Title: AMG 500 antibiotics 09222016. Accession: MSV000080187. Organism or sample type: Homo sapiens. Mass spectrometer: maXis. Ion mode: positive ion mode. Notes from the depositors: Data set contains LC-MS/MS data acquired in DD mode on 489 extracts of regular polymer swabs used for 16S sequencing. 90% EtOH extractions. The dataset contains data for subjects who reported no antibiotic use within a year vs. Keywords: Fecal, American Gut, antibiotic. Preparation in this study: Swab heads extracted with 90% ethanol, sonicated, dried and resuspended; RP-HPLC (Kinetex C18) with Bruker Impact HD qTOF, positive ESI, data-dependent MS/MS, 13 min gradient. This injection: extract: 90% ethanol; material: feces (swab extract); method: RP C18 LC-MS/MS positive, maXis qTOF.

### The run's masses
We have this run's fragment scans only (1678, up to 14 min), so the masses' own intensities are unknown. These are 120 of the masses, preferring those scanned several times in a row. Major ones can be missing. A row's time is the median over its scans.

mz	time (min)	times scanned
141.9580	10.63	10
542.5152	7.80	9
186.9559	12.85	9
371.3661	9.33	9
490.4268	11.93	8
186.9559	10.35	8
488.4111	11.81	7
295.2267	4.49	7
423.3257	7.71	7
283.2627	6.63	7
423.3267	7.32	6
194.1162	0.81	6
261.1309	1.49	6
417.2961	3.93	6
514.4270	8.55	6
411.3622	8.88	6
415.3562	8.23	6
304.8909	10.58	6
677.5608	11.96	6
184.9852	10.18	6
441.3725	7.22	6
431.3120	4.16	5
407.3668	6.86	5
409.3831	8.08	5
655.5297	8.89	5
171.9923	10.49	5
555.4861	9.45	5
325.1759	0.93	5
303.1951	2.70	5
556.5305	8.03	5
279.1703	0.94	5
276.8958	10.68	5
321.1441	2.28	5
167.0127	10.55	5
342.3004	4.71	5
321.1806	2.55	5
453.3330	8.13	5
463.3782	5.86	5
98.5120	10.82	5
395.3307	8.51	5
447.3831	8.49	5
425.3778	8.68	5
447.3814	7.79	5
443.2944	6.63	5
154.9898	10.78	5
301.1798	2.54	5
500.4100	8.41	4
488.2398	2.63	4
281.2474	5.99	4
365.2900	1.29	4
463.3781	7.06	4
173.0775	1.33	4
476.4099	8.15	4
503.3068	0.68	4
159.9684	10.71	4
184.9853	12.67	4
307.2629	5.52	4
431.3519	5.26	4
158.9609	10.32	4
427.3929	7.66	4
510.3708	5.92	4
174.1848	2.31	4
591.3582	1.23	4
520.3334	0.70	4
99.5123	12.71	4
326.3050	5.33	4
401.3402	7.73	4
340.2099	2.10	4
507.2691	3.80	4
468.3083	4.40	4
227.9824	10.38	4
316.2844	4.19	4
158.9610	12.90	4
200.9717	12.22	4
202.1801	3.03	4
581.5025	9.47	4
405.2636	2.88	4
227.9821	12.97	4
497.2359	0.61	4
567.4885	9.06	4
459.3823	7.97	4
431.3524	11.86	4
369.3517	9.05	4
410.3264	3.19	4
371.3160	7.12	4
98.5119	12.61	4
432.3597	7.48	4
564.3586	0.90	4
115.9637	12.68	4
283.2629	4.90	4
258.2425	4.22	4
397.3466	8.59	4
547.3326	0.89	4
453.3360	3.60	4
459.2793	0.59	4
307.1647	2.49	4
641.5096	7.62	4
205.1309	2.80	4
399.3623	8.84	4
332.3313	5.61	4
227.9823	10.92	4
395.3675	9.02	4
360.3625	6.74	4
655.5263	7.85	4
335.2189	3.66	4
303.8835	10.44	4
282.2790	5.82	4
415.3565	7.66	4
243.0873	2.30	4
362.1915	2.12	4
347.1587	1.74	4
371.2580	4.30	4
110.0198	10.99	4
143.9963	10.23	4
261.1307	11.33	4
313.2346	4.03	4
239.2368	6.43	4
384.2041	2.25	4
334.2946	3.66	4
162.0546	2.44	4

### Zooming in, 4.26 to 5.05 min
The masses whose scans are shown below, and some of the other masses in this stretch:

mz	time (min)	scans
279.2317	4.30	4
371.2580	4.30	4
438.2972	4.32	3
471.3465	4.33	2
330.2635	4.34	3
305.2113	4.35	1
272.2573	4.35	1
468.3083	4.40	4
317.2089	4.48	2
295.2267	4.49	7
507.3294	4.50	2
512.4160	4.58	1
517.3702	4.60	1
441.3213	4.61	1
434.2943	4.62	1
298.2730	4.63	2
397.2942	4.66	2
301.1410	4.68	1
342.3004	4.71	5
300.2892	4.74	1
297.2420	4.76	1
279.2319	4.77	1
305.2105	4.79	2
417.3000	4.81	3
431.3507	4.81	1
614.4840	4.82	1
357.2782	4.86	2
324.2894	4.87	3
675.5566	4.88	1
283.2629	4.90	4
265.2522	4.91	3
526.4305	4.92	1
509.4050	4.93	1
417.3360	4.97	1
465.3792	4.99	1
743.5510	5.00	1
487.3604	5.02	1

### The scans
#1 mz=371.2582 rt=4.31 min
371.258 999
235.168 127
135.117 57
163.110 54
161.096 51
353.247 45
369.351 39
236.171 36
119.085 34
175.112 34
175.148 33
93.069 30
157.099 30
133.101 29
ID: Composition C24H35O3+; not identified further.
Peaks:
371.258 C24H35O3+ precursor
353.247 C24H33O2+
235.168 C15H23O2+
175.148 C13H19+
161.096 C11H13O+
135.117 C10H15+
133.101 C10H13+
119.085 C9H11+

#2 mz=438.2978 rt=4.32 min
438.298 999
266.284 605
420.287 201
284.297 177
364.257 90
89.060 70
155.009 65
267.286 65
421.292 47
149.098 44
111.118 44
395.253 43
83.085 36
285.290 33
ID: Tentative: LPE O-16:1 (C21H44NO6P, [M+H]+).
Peaks:
438.298 C21H45NO6P+ precursor
266.284 C18H36N+
155.009 C3H8O5P+

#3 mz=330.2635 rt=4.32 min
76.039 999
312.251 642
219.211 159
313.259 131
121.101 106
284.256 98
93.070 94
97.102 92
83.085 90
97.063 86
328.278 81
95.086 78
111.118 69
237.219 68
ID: C18H35NO4, [M+H]+: 3-hydroxyhexadecanoyl glycine or an isomer (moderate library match). CCCCCCCCCCCCCC(O)CC(=O)NCC(=O)O Branching and double-bond position are not determined by this spectrum.
Peaks:
312.251 C18H34NO3+
121.101 C9H13+
97.102 C7H13+
95.086 C7H11+
93.070 C7H9+
83.085 C6H11+
76.039 C2H6NO2+

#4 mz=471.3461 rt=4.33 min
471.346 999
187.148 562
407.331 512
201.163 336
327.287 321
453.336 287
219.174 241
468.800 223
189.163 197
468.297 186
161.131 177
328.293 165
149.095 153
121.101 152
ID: Composition C30H47O4+; not identified further. Class: Prenol lipids.
Peaks:
471.346 C30H47O4+ precursor
453.336 C30H45O3+
407.331 C29H43O+
327.287 C20H39O3+
219.174 C15H23O+
201.163 C15H21+
189.163 C14H21+
187.148 C14H19+
161.131 C12H17+
149.095 C10H13O+
121.101 C9H13+

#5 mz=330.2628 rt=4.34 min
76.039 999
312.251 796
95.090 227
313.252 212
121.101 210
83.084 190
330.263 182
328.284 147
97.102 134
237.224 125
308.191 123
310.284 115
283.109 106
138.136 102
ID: [M+H]+ of C18H35NO4; a weak lead is 3-hydroxyhexadecanoyl glycine, CCCCCCCCCCCCCC(O)CC(=O)NCC(=O)O or something close to it.
Peaks:
330.263 C18H36NO4+ precursor
312.251 C18H34NO3+
121.101 C9H13+
97.102 C7H13+
83.084 C6H11+
76.039 C2H6NO2+
Possible structures for C18H35NO4 [M+H]+ (probability):
3-hydroxyhexadecanoyl glycine, CCCCCCCCCCCCCC(O)CC(=O)NCC(=O)O (22%)
not listed (78%)

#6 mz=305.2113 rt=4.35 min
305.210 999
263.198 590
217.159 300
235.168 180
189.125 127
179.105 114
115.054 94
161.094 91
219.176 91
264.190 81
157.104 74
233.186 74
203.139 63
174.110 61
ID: Ion formula probably C19H29O3+.

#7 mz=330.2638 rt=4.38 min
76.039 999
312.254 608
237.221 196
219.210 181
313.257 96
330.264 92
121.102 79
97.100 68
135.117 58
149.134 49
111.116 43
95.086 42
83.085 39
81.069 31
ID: Putatively 3-hydroxyhexadecanoyl glycine (C18H35NO4, [M+H]+): C(CCCCCCCCCCC)CC(O)CC(=O)NCC(=O)O The spectrum does not place double bonds or branches.
Peaks:
330.264 C18H36NO4+ precursor
237.221 C16H29O+
219.210 C16H27+
135.117 C10H15+
121.102 C9H13+
111.116 C8H15+
97.100 C7H13+
95.086 C7H11+
83.085 C6H11+
81.069 C6H9+
76.039 C2H6NO2+

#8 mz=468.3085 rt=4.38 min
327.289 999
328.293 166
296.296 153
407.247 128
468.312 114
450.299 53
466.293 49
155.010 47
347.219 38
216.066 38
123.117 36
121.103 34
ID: LPE 17:0, C22H46NO7P, [M+H]+; lysophosphatidylethanolamine by its class-specific fragments.
Peaks:
468.312 C22H47NO7P+ precursor
327.289 C20H39O3+
155.010 C3H8O5P+

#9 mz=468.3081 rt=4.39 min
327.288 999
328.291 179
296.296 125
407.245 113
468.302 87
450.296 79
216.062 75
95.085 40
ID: lysophosphatidylethanolamine; LPE 17:0; C22H46NO7P; [M+H]+. Branching and the place of the chain on the backbone are not determined.
Peaks:
468.302 C22H47NO7P+ precursor
450.296 C22H45NO6P+
327.288 C20H39O3+
216.062 C5H15NO6P+

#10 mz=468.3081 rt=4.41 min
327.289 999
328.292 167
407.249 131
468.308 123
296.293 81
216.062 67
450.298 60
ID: Fragments are those of a lysophosphatidylethanolamine. Mass fits LPE 17:0, C22H46NO7P, as [M+H]+.
Peaks:
468.308 C22H47NO7P+ precursor
450.298 C22H45NO6P+
327.289 C20H39O3+
296.293 C19H38NO+
216.062 C5H15NO6P+

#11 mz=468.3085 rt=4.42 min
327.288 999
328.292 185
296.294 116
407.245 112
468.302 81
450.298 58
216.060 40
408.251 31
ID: Level 3: LPE 17:0 | C22H46NO7P | [M+H]+.
Peaks:
468.302 C22H47NO7P+ precursor
450.298 C22H45NO6P+
327.288 C20H39O3+
296.294 C19H38NO+

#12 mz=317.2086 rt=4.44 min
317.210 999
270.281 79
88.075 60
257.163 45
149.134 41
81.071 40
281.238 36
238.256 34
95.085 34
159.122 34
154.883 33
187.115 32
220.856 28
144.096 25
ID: By mass alone: 95.085 C7H11+, 88.075 C4H10NO+.

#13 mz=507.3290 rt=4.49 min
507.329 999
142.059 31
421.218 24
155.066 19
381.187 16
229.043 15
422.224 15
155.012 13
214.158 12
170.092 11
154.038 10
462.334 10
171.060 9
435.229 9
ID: Ion formula probably C29H47O7+.

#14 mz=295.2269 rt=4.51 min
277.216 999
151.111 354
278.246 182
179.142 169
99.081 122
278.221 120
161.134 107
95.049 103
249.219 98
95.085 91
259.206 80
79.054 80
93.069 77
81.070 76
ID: Composition C18H31O3+; not identified further.
Peaks:
277.216 C18H29O2+
259.206 C18H27O+
179.142 C12H19O+
151.111 C10H15O+
99.081 C6H11O+
95.085 C7H11+
95.049 C6H7O+
93.069 C7H9+
81.070 C6H9+
79.054 C6H7+

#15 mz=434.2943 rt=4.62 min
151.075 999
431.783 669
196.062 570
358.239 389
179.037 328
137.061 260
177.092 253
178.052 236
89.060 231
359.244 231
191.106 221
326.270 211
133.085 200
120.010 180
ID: By mass alone: 151.075 C9H11O2+, 89.060 C4H9O2+. Possible markers: 89.060 (polyethylene glycol unit).

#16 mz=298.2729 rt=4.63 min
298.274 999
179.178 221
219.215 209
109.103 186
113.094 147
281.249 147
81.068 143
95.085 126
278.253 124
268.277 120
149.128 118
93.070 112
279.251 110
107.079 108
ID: Ion formula probably C18H36NO2+. Possibly formed in the source.

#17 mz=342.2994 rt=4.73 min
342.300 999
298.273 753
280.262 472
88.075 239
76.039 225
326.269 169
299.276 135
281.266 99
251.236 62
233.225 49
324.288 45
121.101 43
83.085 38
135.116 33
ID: Ion C20H40NO3+, likely [M+H]+ of C20H39NO3; structure open.
Peaks:
342.300 C20H40NO3+ precursor
326.269 C19H36NO3+
324.288 C20H38NO2+
298.273 C18H36NO2+
280.262 C18H34NO+
251.236 C17H31O+
233.225 C17H29+
135.116 C10H15+
121.101 C9H13+
88.075 C4H10NO+
83.085 C6H11+
76.039 C2H6NO2+
Possible structures for C20H39NO3 [M+H]+ (probability):
4-(2-aminoethyl)-2-(1-hydroxyethyl)hexadec-9-enoic acid, CCCCCCC=CCCCCC(CCN)CC(C(=O)O)C(C)O (7%)
CCCCCCC=CCCCC(CCC(C(=O)O)C(C)O)CNC (5%)
not listed (88%)

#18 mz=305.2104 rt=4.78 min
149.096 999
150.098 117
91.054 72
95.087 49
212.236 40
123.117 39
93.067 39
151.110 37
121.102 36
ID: Composition C19H29O3+; not identified further. This scan alone may not settle the call.
Peaks:
149.096 C10H13O+
91.054 C7H7+

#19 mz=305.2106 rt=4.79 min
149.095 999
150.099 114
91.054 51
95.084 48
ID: Ion C19H29O3+, likely [M+H]+ of C19H28O3; structure open.
Peaks:
149.095 C10H13O+
91.054 C7H7+

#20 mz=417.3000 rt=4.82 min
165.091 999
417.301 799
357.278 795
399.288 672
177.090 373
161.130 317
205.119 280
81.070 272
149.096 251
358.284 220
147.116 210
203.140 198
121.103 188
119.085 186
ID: Composition C26H41O4+; not identified further.
Peaks:
417.301 C26H41O4+ precursor
399.288 C26H39O3+
357.278 C24H37O2+
177.090 C11H13O2+
165.091 C10H13O2+
149.096 C10H13O+
147.116 C11H15+
119.085 C9H11+
81.070 C6H9+
Possible structures for C26H40O4 [M+H]+ (probability):
CC(=O)OC1CCC2(C)C(=CCC3C2CCC2(C)C(C(C)CCC(=O)O)CCC32)C1 (9%)
CC(=O)OC1CCC2(C)C3C(=O)CC4(C)C(C(C)=O)CCC4(C)C3CCC2C1(C)C (4%)
not listed (87%)

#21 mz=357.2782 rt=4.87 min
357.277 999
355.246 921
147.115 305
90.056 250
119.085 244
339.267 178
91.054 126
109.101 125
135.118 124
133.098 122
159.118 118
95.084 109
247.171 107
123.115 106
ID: Composition C24H37O2+; not identified further.

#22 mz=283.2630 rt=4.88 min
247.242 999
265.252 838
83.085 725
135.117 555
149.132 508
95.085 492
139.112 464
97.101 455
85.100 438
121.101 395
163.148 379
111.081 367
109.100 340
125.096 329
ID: Composition C18H35O2+; not identified further.
Peaks:
265.252 C18H33O+
247.242 C18H31+
149.132 C11H17+
139.112 C9H15O+
135.117 C10H15+
125.096 C8H13O+
121.101 C9H13+
111.081 C7H11O+
109.100 C8H13+
97.101 C7H13+
95.085 C7H11+
85.100 C6H13+
83.085 C6H11+

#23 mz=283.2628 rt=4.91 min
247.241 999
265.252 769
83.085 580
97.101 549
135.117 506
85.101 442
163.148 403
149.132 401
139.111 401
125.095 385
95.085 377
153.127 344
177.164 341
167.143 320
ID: Composition C18H35O2+; not identified further.
Peaks:
265.252 C18H33O+
247.241 C18H31+
167.143 C11H19O+
153.127 C10H17O+
149.132 C11H17+
139.111 C9H15O+
135.117 C10H15+
125.095 C8H13O+
97.101 C7H13+
95.085 C7H11+
85.101 C6H13+
83.085 C6H11+

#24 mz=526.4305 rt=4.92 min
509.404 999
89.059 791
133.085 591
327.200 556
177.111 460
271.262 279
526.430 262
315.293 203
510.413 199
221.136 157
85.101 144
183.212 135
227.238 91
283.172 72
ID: Ion C27H60NO8+, likely [M+NH4]+ of C27H56O8; structure open.
Peaks:
526.430 C27H60NO8+ precursor
509.404 C27H57O8+
327.200 C14H31O8+
271.262 C17H35O2+
85.101 C6H13+
Possible structures for C27H56O8 [M+NH4]+ (probability):
CCCCCCCCCCCCCOCCOCCOCCOCCOCCOCCOCCO (23%)
CC(C)CCCCCCCCCCOCCOCCOCCOCCOCCOCCOCCO (16%)
not listed (61%)

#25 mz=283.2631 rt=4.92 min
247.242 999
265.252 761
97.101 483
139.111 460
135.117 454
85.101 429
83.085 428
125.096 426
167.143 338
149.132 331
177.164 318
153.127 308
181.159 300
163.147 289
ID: Composition C18H35O2+; not identified further.
Peaks:
265.252 C18H33O+
247.242 C18H31+
181.159 C12H21O+
167.143 C11H19O+
153.127 C10H17O+
149.132 C11H17+
139.111 C9H15O+
135.117 C10H15+
125.096 C8H13O+
97.101 C7H13+
85.101 C6H13+
83.085 C6H11+

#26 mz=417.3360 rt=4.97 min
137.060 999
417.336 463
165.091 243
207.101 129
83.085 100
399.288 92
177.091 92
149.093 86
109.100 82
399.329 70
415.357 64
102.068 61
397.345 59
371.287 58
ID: Composition C27H45O3+; not identified further.
Peaks:
417.336 C27H45O3+ precursor
207.101 C12H15O3+
177.091 C11H13O2+
137.060 C8H9O2+
109.100 C8H13+
83.085 C6H11+

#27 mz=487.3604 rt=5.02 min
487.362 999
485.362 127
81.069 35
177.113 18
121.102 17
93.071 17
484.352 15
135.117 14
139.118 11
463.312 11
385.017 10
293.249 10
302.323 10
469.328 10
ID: Composition C25H52NaO7+; not identified further. This ion alone may not settle the call.

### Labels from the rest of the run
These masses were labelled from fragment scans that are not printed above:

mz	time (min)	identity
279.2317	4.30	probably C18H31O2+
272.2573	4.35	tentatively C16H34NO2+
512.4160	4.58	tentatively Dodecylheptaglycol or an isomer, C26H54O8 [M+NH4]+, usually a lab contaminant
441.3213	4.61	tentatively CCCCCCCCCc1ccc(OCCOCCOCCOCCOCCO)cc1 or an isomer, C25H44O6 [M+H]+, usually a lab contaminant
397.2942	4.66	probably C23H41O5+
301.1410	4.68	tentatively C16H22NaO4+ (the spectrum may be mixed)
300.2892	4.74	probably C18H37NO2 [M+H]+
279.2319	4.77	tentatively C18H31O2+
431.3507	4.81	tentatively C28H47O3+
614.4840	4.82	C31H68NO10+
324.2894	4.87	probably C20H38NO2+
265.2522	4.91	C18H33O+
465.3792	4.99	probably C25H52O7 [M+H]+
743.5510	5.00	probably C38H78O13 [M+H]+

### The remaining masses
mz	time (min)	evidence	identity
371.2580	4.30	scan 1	C24H35O3+
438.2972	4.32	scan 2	tentatively LPE O-16:1 or an isomer, C21H44NO6P [M+H]+
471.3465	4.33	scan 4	C30H47O4+
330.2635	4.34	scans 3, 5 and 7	putatively 3-hydroxyhexadecanoyl glycine or an isomer, C18H35NO4 [M+H]+
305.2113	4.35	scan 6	tentatively C19H29O3+
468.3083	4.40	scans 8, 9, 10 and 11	LPE 17:0, C22H46NO7P [M+H]+
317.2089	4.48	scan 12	unassigned
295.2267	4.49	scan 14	C18H31O3+
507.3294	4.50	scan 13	tentatively C29H47O7+
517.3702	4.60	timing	probably [M+Na]+ of the molecule that gives 512.4160 (tentatively Dodecylheptaglycol or an isomer), usually a lab contaminant
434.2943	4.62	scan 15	unassigned
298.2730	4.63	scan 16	tentatively C18H36NO2+
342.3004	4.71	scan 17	probably C20H39NO3 [M+H]+
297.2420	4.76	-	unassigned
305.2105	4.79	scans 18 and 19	probably C19H28O3 [M+H]+
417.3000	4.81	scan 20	C26H41O4+
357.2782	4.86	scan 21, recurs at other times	probably C24H37O2+ (perhaps background, or a peak's tail)
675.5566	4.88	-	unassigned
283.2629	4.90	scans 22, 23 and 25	C18H35O2+
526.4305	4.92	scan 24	probably C27H56O8 [M+NH4]+
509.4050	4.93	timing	probably [M+H]+ of the molecule that gives 526.4305 (C27H56O8)
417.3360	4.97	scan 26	C27H45O3+
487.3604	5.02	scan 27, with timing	probably [M+Na]+ of the molecule that gives 465.3792 (C25H52O7)

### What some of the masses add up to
- At 4.58 min, 2 masses probably come from one molecule, tentatively Dodecylheptaglycol or an isomer (C26H54O8), usually a lab contaminant: 512.4160 [M+NH4]+ and 517.3702 [M+Na]+.
- At 4.92 min, 2 masses probably come from one molecule, C27H56O8: 526.4305 [M+NH4]+ and 509.4050 [M+H]+.
- At 4.99 min, 2 masses probably come from one molecule, C25H52O7: 465.3792 [M+H]+ and 487.3604 [M+Na]+.